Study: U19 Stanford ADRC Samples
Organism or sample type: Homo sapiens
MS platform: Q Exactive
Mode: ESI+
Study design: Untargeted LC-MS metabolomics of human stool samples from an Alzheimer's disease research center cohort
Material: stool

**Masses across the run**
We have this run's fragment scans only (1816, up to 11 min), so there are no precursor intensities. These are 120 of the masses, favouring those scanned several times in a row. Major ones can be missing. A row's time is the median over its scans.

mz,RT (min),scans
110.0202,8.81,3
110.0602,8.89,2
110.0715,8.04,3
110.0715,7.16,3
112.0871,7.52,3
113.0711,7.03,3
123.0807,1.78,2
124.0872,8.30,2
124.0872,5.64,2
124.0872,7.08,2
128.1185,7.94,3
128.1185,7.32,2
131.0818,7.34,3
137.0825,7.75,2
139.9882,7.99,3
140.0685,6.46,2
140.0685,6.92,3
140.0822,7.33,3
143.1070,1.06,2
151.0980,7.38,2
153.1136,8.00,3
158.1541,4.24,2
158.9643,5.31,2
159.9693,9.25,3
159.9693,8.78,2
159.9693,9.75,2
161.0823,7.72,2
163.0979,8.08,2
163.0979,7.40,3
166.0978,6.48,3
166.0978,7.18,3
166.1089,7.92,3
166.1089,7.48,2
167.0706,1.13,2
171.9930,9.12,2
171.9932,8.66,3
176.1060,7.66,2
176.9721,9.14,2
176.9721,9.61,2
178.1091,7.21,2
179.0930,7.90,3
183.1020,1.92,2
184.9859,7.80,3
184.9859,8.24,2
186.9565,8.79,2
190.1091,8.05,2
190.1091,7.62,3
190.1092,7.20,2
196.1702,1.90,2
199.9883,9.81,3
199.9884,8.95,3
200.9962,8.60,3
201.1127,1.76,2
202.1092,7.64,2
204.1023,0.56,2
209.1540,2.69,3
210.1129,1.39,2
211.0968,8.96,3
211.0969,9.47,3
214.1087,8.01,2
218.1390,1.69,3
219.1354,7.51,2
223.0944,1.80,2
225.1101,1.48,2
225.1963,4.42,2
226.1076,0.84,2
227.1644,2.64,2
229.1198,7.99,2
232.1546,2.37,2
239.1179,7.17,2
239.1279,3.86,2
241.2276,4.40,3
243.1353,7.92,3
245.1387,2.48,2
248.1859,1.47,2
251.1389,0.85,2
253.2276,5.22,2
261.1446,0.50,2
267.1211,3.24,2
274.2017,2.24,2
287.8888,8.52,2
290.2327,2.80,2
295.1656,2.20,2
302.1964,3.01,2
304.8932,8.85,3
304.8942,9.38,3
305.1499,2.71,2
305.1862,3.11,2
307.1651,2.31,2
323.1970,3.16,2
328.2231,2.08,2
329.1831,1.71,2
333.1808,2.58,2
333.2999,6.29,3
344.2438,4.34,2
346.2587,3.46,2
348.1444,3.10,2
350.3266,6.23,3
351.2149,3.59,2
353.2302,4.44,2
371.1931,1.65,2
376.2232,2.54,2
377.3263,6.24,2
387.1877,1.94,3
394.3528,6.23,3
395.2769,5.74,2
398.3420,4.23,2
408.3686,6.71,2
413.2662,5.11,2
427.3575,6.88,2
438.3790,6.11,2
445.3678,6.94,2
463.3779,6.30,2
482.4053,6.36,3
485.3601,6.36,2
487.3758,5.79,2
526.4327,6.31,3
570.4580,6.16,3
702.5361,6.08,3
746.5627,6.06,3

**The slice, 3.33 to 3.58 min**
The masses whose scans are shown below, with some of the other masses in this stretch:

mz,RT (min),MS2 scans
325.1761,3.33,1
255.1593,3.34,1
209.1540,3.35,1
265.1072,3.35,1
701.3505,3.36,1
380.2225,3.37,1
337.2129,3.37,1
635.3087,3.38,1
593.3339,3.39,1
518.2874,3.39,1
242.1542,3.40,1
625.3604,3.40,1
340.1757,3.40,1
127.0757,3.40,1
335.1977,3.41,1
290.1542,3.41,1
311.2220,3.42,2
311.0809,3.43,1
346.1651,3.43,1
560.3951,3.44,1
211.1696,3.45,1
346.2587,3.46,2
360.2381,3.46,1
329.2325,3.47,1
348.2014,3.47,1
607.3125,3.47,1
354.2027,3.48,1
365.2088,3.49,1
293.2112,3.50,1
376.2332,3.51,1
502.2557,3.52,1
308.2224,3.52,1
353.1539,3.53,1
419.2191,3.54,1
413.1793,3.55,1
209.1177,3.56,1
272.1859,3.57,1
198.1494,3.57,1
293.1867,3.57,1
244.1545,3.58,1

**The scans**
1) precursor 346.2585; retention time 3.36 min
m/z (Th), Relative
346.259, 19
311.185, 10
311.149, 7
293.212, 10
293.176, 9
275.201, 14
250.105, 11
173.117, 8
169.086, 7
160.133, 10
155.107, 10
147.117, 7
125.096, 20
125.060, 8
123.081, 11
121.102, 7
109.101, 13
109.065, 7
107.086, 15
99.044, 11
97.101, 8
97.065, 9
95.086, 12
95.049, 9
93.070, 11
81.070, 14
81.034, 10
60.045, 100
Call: Ion formula probably C18H36NO5+. This scan alone may not settle the call.
Peak formulas, by exact mass:
- m/z 81.034 C5H5O+
- m/z 81.070 C6H9+
- m/z 93.070 C7H9+
- m/z 95.049 C6H7O+
- m/z 95.086 C7H11+
- m/z 97.065 C6H9O+
- m/z 97.101 C7H13+
- m/z 99.044 C5H7O2+
- m/z 107.086 C8H11+
- m/z 109.065 C7H9O+
- m/z 109.101 C8H13+
- m/z 121.102 C9H13+
- m/z 123.081 C8H11O+
- m/z 125.060 C7H9O2+
- m/z 125.096 C8H13O+
- m/z 147.117 C11H15+
- m/z 155.107 C9H15O2+
- m/z 160.133 C8H18NO2+
- m/z 169.086 C9H13O3+
- m/z 173.117 C9H17O3+
- m/z 275.201 C18H27O2+
- m/z 293.212 C18H29O3+ (loss of 2 H2O + NH3)
- m/z 346.259 precursor

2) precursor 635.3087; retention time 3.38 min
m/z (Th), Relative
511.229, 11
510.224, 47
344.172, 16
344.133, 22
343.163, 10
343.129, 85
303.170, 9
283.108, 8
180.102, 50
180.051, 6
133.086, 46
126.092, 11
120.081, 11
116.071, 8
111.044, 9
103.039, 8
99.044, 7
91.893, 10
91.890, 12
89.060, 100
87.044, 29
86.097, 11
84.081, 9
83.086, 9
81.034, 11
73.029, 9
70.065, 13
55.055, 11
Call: Ion C34H43N4O8+, likely [M+H]+ of C34H42N4O8; structure open. Class: Tetrapyrroles and derivatives.
Peak formulas, by exact mass:
- m/z 55.055 C4H7+
- m/z 70.065 C4H8N+
- m/z 73.029 C3H5O2+
- m/z 81.034 C5H5O+
- m/z 83.086 C6H11+
- m/z 84.081 C5H10N+
- m/z 86.097 C5H12N+
- m/z 87.044 C4H7O2+
- m/z 99.044 C5H7O2+
- m/z 103.039 C4H7O3+
- m/z 111.044 C6H7O2+
- m/z 116.071 C5H10NO2+
- m/z 120.081 C8H10N+
- m/z 126.092 C7H12NO+
- m/z 180.051 C5H10NO6+
- m/z 180.102 C10H14NO2+
- m/z 283.108 C16H15N2O3+
- m/z 303.170 C17H23N2O3+
- m/z 343.129 C18H19N2O5+
- m/z 344.172 C16H26NO7+
- m/z 510.224 C27H32N3O7+

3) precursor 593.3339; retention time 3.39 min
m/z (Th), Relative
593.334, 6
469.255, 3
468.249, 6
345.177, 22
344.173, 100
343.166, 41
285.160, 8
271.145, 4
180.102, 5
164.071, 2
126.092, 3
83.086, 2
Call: Ion C33H45N4O6+, likely [M+H]+ of C33H44N4O6; structure open. Class: Tetrapyrroles and derivatives.
Peak formulas, by exact mass:
- m/z 180.102 C10H14NO2+
- m/z 271.145 C16H19N2O2+
- m/z 285.160 C17H21N2O2+
- m/z 343.166 C19H23N2O4+
- m/z 344.173 C19H24N2O4+•
- m/z 468.249 C26H34N3O5+
- m/z 593.334 precursor
Chance of each structure for C33H44N4O6 [M+H]+:
- CCC1=C(C)C(Cc2[nH]c(C=C3N=C(CC4NC(=O)C(C)C4CC)C(C)=C3CCC(=O)O)c(CCC(=O)O)c2C)NC1=O (in silico) 16%
- none of these 84%

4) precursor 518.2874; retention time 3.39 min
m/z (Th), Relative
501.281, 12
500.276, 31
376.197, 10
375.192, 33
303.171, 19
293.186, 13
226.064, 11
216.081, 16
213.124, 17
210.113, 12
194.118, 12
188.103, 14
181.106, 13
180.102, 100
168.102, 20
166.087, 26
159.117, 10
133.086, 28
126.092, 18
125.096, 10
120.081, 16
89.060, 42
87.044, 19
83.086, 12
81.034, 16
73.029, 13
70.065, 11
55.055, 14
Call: Losses from the precursor: H2O to 500.276. Tentative formulas, best first: C27H40N3O7+ 0.54. Top candidate: [M+H]+ of C27H39N3O7. Under C27H40N3O7+: peaks explained: 500.276 C27H38N3O6+, 375.192 C20H27N2O5+, 303.171 C17H23N2O3+, 293.186 C16H25N2O3+, 216.081 C16H10N+, 213.124 C10H17N2O3+, 210.113 C11H16NO3+, 194.118 C11H16NO2+, 188.103 C7H14N3O3+, 180.102 C10H14NO2+, 168.102 C9H14NO2+, 166.087 C9H12NO2+, 159.117 C12H15+, 126.092 C7H12NO+, 125.096 C8H13O+, 120.081 C8H10N+, 87.044 C4H7O2+, 83.086 C6H11+, 81.034 C5H5O+, 73.029 C3H5O2+, 70.065 C4H8N+, 55.055 C4H7+. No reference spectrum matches.

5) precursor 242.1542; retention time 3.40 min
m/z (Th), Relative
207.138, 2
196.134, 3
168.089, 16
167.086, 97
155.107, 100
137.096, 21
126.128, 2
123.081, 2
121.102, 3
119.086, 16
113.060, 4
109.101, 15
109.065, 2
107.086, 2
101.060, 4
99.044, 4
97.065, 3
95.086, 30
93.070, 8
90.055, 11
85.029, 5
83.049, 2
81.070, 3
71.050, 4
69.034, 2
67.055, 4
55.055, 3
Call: Composition C16H20NO+; not identified further. Class: Benzene and substituted derivatives.
Peak formulas, by exact mass:
- m/z 93.070 C7H9+
- m/z 95.086 C7H11+
- m/z 109.101 C8H13+
- m/z 119.086 C9H11+
- m/z 137.096 C9H13O+
- m/z 167.086 C13H11+ (loss of C3H9NO)

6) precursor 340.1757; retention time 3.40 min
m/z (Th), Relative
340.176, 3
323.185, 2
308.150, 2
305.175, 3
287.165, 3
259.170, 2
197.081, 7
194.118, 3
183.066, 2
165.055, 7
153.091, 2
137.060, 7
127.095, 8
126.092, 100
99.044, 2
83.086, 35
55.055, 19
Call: Ion formula probably C17H26NO6+.
Peak formulas, by exact mass:
- m/z 55.055 C4H7+
- m/z 83.086 C6H11+
- m/z 126.092 C7H12NO+
- m/z 137.060 C8H9O2+
- m/z 165.055 C9H9O3+
- m/z 197.081 C10H13O4+
- m/z 340.176 precursor

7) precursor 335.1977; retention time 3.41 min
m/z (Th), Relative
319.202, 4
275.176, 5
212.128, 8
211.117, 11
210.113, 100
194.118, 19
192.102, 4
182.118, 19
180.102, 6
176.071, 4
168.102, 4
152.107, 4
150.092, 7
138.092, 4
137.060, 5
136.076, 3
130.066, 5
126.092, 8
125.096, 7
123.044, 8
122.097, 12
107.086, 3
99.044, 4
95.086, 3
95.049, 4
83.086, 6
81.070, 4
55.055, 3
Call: Small ions: 150.092 C9H12NO+, 130.066 C9H8N+, 126.092 C7H12NO+, 125.096 C8H13O+, 123.044 C7H7O2+, 122.097 C8H12N+, 83.086 C6H11+. Tentative formulas, best first: C18H27N2O4+ 0.21. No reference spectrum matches.

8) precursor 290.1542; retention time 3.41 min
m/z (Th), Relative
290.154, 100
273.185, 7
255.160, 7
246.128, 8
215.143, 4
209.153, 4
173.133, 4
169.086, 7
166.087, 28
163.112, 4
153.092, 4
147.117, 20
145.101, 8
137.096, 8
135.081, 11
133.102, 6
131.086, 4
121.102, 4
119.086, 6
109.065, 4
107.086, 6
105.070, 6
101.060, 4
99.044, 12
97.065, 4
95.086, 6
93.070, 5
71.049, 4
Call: Small ions: 145.101 C11H13+, 137.096 C9H13O+, 131.086 C10H11+, 121.102 C9H13+, 119.086 C9H11+, 109.065 C7H9O+, 107.086 C8H11+, 105.070 C8H9+, 101.060 C5H9O2+, 99.044 C5H7O2+, 97.065 C6H9O+, 95.086 C7H11+, 93.070 C7H9+, 71.049 C4H7O+. No confident formula. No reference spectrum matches.

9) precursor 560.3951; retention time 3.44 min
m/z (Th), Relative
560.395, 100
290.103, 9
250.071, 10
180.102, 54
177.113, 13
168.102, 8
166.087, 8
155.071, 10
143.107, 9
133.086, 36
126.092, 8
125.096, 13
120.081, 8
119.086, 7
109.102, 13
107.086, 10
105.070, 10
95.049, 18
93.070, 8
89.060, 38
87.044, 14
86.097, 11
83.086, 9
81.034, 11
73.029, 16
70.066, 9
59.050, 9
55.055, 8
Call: Ion formula probably C33H54NO6+.
Peak formulas, by exact mass:
- m/z 55.055 C4H7+
- m/z 59.050 C3H7O+
- m/z 70.066 C4H8N+
- m/z 73.029 C3H5O2+
- m/z 81.034 C5H5O+
- m/z 83.086 C6H11+
- m/z 86.097 C5H12N+
- m/z 87.044 C4H7O2+
- m/z 93.070 C7H9+
- m/z 95.049 C6H7O+
- m/z 105.070 C8H9+
- m/z 107.086 C8H11+
- m/z 109.102 C8H13+
- m/z 119.086 C9H11+
- m/z 120.081 C8H10N+
- m/z 125.096 C8H13O+
- m/z 126.092 C7H12NO+
- m/z 143.107 C8H15O2+
- m/z 155.071 C8H11O3+
- m/z 166.087 C9H12NO2+
- m/z 168.102 C9H14NO2+
- m/z 180.102 C10H14NO2+
- m/z 250.071 C12H12NO5+
- m/z 290.103 C15H16NO5+
- m/z 560.395 precursor

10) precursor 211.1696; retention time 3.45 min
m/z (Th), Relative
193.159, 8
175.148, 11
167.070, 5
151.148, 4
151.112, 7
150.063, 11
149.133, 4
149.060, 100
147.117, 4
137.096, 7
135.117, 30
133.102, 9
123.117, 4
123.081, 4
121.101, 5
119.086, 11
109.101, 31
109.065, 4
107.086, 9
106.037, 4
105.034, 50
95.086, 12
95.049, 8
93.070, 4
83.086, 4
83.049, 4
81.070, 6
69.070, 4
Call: Ion C13H23O2+, likely [M+H]+ of C13H22O2; structure open.

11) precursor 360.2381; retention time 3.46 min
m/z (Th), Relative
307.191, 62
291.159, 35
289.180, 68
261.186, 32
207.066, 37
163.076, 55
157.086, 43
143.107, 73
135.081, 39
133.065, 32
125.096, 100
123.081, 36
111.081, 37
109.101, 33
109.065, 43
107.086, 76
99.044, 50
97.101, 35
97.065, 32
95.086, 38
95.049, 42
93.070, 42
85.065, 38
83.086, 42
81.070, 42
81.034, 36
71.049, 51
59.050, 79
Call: Ion C18H34NO6+, likely [M+NH4]+ of C18H30O6; structure open.
Peak formulas, by exact mass:
- m/z 59.050 C3H7O+
- m/z 71.049 C4H7O+
- m/z 81.034 C5H5O+
- m/z 81.070 C6H9+
- m/z 83.086 C6H11+
- m/z 85.065 C5H9O+
- m/z 93.070 C7H9+
- m/z 95.049 C6H7O+
- m/z 95.086 C7H11+
- m/z 97.065 C6H9O+
- m/z 97.101 C7H13+
- m/z 99.044 C5H7O2+
- m/z 107.086 C8H11+
- m/z 109.065 C7H9O+
- m/z 109.101 C8H13+
- m/z 111.081 C7H11O+
- m/z 123.081 C8H11O+
- m/z 125.096 C8H13O+
- m/z 133.065 C9H9O+
- m/z 135.081 C9H11O+
- m/z 143.107 C8H15O2+
- m/z 157.086 C8H13O3+
- m/z 163.076 C10H11O2+
- m/z 261.186 C17H25O2+
- m/z 289.180 C18H25O3+
- m/z 307.191 C18H27O4+ (loss of 2 H2O + NH3)

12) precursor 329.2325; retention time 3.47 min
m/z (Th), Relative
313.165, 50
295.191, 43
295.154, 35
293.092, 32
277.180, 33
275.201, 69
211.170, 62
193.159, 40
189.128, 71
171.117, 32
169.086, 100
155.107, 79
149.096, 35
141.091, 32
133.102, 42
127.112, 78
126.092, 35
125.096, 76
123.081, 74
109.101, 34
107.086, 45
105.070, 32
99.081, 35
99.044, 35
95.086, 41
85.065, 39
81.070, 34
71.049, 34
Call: Ion formula probably C18H33O5+.
Peak formulas, by exact mass:
- m/z 71.049 C4H7O+
- m/z 81.070 C6H9+
- m/z 85.065 C5H9O+
- m/z 95.086 C7H11+
- m/z 99.044 C5H7O2+
- m/z 99.081 C6H11O+
- m/z 105.070 C8H9+
- m/z 107.086 C8H11+
- m/z 109.101 C8H13+
- m/z 123.081 C8H11O+
- m/z 125.096 C8H13O+
- m/z 127.112 C8H15O+
- m/z 133.102 C10H13+
- m/z 141.091 C8H13O2+
- m/z 149.096 C10H13O+
- m/z 155.107 C9H15O2+
- m/z 169.086 C9H13O3+
- m/z 171.117 C13H15+
- m/z 193.159 C13H21O+
- m/z 211.170 C13H23O2+
- m/z 275.201 C18H27O2+ (loss of 3 H2O)
- m/z 277.180 C17H25O3+
- m/z 295.191 C17H27O4+

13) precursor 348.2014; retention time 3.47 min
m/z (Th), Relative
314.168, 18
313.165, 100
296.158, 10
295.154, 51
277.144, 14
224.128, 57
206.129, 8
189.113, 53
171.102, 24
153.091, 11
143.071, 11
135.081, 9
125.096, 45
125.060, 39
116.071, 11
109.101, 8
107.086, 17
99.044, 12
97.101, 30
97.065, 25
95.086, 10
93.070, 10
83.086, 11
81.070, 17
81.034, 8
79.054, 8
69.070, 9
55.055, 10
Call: Ion formula probably C16H30NO7+.
Peak formulas, by exact mass:
- m/z 55.055 C4H7+
- m/z 69.070 C5H9+
- m/z 79.054 C6H7+
- m/z 81.034 C5H5O+
- m/z 81.070 C6H9+
- m/z 83.086 C6H11+
- m/z 93.070 C7H9+
- m/z 95.086 C7H11+
- m/z 97.065 C6H9O+
- m/z 97.101 C7H13+
- m/z 99.044 C5H7O2+
- m/z 107.086 C8H11+
- m/z 109.101 C8H13+
- m/z 125.060 C7H9O2+
- m/z 125.096 C8H13O+
- m/z 135.081 C9H11O+
- m/z 143.071 C7H11O3+
- m/z 153.091 C9H13O2+
- m/z 171.102 C9H15O3+
- m/z 189.113 C9H17O4+
- m/z 277.144 C16H21O4+
- m/z 295.154 C16H23O5+ (loss of 2 H2O + NH3)
- m/z 313.165 C16H25O6+ (loss of H2O + NH3)

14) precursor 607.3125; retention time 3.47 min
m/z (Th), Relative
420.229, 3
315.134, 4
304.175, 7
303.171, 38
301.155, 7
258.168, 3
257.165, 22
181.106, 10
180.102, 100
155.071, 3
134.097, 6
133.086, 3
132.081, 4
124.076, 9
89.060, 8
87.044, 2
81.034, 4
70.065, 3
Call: Ion C33H43N4O7+, likely [M+H]+ of C33H42N4O7; structure open.
Peak formulas, by exact mass:
- m/z 124.076 C7H10NO+
- m/z 134.097 C9H12N+
- m/z 180.102 C10H14NO2+
- m/z 257.165 C16H21N2O+
- m/z 301.155 C17H21N2O3+
- m/z 303.171 C17H23N2O3+
- m/z 315.134 C17H19N2O4+

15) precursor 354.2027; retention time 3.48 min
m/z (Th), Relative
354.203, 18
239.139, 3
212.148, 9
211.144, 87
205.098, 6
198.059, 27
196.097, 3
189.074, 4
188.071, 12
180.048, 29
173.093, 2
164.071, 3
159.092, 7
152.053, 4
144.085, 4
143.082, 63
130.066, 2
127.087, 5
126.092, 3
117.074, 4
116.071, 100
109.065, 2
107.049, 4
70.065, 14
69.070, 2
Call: Ion formula probably C17H28N3O5+. The call may need more than this one scan.
Peak formulas, by exact mass:
- m/z 70.065 C4H8N+
- m/z 107.049 C7H7O+
- m/z 116.071 C5H10NO2+
- m/z 127.087 C6H11N2O+
- m/z 143.082 C6H11N2O2+
- m/z 159.092 C10H11N2+
- m/z 188.071 C11H10NO2+
- m/z 205.098 C11H13N2O2+
- m/z 211.144 C11H19N2O2+
- m/z 354.203 precursor

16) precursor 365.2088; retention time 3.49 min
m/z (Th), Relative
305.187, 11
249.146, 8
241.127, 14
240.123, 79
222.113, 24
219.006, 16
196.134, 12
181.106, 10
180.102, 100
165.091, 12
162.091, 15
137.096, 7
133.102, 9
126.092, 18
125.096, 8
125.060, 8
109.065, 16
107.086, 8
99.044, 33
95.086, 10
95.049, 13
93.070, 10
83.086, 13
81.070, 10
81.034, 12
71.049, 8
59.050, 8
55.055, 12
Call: Losses from the precursor: C2H4O2 to 305.187. Small ions: 137.096 C9H13O+, 133.102 C10H13+, 126.092 C7H12NO+, 125.096 C8H13O+, 125.060 C7H9O2+, 109.065 C7H9O+, 107.086 C8H11+, 99.044 C5H7O2+, 95.086 C7H11+, 95.049 C6H7O+, 93.070 C7H9+, 83.086 C6H11+, 81.070 C6H9+, 81.034 C5H5O+, 71.049 C4H7O+, 59.050 C3H7O+, 55.055 C4H7+. No confident formula. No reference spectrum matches.

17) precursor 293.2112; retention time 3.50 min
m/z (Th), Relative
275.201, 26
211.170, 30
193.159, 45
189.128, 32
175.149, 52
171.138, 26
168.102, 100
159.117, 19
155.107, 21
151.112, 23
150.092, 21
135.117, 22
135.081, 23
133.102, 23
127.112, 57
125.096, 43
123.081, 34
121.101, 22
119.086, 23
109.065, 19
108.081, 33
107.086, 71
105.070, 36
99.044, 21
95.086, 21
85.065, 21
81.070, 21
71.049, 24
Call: Composition C18H29O3+; not identified further.
Peak formulas, by exact mass:
- m/z 71.049 C4H7O+
- m/z 81.070 C6H9+
- m/z 85.065 C5H9O+
- m/z 95.086 C7H11+
- m/z 99.044 C5H7O2+
- m/z 105.070 C8H9+
- m/z 107.086 C8H11+
- m/z 109.065 C7H9O+
- m/z 119.086 C9H11+
- m/z 121.101 C9H13+
- m/z 123.081 C8H11O+
- m/z 125.096 C8H13O+
- m/z 127.112 C8H15O+
- m/z 133.102 C10H13+
- m/z 135.081 C9H11O+
- m/z 135.117 C10H15+
- m/z 151.112 C10H15O+
- m/z 155.107 C9H15O2+
- m/z 159.117 C12H15+
- m/z 171.138 C10H19O2+
- m/z 175.149 C13H19+
- m/z 189.128 C13H17O+
- m/z 193.159 C13H21O+
- m/z 211.170 C13H23O2+ (loss of C5H6O)
- m/z 275.201 C18H27O2+ (loss of H2O)

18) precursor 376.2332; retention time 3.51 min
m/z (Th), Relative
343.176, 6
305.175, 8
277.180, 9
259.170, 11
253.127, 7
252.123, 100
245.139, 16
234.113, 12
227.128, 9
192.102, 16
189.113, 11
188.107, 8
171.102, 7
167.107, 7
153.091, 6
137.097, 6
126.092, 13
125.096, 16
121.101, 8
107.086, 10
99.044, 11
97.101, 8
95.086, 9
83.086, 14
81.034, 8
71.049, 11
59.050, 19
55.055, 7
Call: Ion formula probably C18H34NO7+.
Peak formulas, by exact mass:
- m/z 55.055 C4H7+
- m/z 59.050 C3H7O+
- m/z 71.049 C4H7O+
- m/z 81.034 C5H5O+
- m/z 83.086 C6H11+
- m/z 95.086 C7H11+
- m/z 97.101 C7H13+
- m/z 99.044 C5H7O2+
- m/z 107.086 C8H11+
- m/z 121.101 C9H13+
- m/z 125.096 C8H13O+
- m/z 137.097 C9H13O+
- m/z 153.091 C9H13O2+
- m/z 167.107 C10H15O2+
- m/z 171.102 C9H15O3+
- m/z 188.107 C12H14NO+
- m/z 189.113 C9H17O4+
- m/z 192.102 C11H14NO2+
- m/z 227.128 C12H19O4+
- m/z 245.139 C12H21O5+
- m/z 259.170 C17H23O2+
- m/z 277.180 C17H25O3+
- m/z 305.175 C18H25O4+

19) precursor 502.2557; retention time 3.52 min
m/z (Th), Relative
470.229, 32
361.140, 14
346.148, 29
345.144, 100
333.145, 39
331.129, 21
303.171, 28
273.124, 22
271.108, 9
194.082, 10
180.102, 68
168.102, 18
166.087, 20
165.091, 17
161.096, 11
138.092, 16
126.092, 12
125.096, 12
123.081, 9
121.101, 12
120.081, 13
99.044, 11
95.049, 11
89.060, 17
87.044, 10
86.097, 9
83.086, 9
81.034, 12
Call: Ion C26H36N3O7+, likely [M+H]+ of C26H35N3O7; structure open.
Peak formulas, by exact mass:
- m/z 81.034 C5H5O+
- m/z 83.086 C6H11+
- m/z 86.097 C5H12N+
- m/z 87.044 C4H7O2+
- m/z 95.049 C6H7O+
- m/z 99.044 C5H7O2+
- m/z 120.081 C8H10N+
- m/z 121.101 C9H13+
- m/z 123.081 C8H11O+
- m/z 125.096 C8H13O+
- m/z 126.092 C7H12NO+
- m/z 138.092 C8H12NO+
- m/z 161.096 C11H13O+
- m/z 165.091 C10H13O2+
- m/z 166.087 C9H12NO2+
- m/z 168.102 C9H14NO2+
- m/z 180.102 C10H14NO2+
- m/z 194.082 C10H12NO3+
- m/z 271.108 C15H15N2O3+
- m/z 273.124 C15H17N2O3+
- m/z 303.171 C17H23N2O3+
- m/z 331.129 C17H19N2O5+
- m/z 333.145 C17H21N2O5+
- m/z 345.144 C18H21N2O5+
- m/z 361.140 C18H21N2O6+
- m/z 470.229 C25H32N3O6+ (loss of CH4O)

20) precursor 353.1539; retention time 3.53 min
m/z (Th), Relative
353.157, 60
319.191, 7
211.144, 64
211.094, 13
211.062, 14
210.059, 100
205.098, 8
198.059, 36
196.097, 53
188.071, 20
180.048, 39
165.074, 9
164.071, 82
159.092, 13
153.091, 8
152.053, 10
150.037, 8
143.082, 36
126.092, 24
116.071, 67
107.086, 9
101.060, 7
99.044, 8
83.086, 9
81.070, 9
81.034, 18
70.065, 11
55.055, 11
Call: Small ions: 159.092 C10H11N2+, 143.082 C6H11N2O2+, 126.092 C7H12NO+, 116.071 C5H10NO2+, 107.086 C8H11+, 101.060 C5H9O2+, 99.044 C5H7O2+, 83.086 C6H11+, 81.070 C6H9+, 81.034 C5H5O+, 70.065 C4H8N+, 55.055 C4H7+. Tentative formulas, best first: C17H25N2O4S+ 0.25. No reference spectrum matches.

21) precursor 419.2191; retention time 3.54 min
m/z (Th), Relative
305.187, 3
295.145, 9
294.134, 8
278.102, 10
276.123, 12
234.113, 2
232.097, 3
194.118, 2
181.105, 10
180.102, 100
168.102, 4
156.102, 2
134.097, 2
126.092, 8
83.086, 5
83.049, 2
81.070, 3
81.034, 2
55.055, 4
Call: Ion formula probably C22H31N2O6+. This ion alone may not settle the call.
Peak formulas, by exact mass:
- m/z 83.086 C6H11+
- m/z 126.092 C7H12NO+
- m/z 168.102 C9H14NO2+
- m/z 180.102 C10H14NO2+
- m/z 276.123 C15H18NO4+
- m/z 278.102 C14H16NO5+
- m/z 294.134 C15H20NO5+

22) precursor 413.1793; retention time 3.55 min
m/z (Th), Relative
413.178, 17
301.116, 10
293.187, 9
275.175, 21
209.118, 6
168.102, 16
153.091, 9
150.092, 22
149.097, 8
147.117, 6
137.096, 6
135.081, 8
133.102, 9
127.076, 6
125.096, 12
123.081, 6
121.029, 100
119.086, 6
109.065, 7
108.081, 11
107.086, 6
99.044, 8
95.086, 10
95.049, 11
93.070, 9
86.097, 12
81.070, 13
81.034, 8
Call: Small ions: 150.092 C9H12NO+, 149.097 C10H13O+, 147.117 C11H15+, 137.096 C9H13O+, 135.081 C9H11O+, 133.102 C10H13+, 127.076 C7H11O2+, 125.096 C8H13O+, 123.081 C8H11O+, 119.086 C9H11+, 109.065 C7H9O+, 108.081 C7H10N+, 107.086 C8H11+, 99.044 C5H7O2+, 95.086 C7H11+, 95.049 C6H7O+, 93.070 C7H9+, 86.097 C5H12N+, 81.070 C6H9+, 81.034 C5H5O+. No confident formula. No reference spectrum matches.

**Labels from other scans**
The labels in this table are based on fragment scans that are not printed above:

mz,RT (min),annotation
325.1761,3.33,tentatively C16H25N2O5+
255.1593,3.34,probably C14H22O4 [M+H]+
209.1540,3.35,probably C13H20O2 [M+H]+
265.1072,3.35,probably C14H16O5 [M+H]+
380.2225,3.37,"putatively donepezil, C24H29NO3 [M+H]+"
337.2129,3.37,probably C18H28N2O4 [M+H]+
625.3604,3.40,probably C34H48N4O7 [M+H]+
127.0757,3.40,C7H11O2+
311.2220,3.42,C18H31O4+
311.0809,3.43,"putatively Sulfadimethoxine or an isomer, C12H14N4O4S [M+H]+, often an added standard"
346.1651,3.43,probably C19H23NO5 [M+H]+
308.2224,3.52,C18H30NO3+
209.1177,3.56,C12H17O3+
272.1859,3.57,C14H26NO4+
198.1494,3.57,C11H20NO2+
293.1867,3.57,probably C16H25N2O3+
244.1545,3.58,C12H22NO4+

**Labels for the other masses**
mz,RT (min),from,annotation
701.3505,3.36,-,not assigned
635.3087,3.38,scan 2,probably C34H42N4O8 [M+H]+
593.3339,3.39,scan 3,probably C33H44N4O6 [M+H]+
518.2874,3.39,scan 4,not assigned
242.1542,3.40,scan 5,C16H20NO+
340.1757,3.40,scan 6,tentatively C17H26NO6+
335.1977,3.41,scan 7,not assigned
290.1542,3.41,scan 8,not assigned
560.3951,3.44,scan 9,tentatively C33H54NO6+
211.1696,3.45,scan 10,probably C13H22O2 [M+H]+
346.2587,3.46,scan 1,tentatively C18H36NO5+
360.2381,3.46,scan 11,probably C18H30O6 [M+NH4]+
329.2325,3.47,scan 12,tentatively C18H33O5+
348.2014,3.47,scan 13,tentatively C16H30NO7+
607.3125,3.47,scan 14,probably C33H42N4O7 [M+H]+
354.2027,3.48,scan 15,tentatively C17H28N3O5+
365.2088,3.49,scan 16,not assigned
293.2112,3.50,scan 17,C18H29O3+
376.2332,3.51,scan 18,tentatively C18H34NO7+
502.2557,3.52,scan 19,probably C26H35N3O7 [M+H]+
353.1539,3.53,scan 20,not assigned
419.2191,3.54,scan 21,tentatively C22H31N2O6+
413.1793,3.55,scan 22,not assigned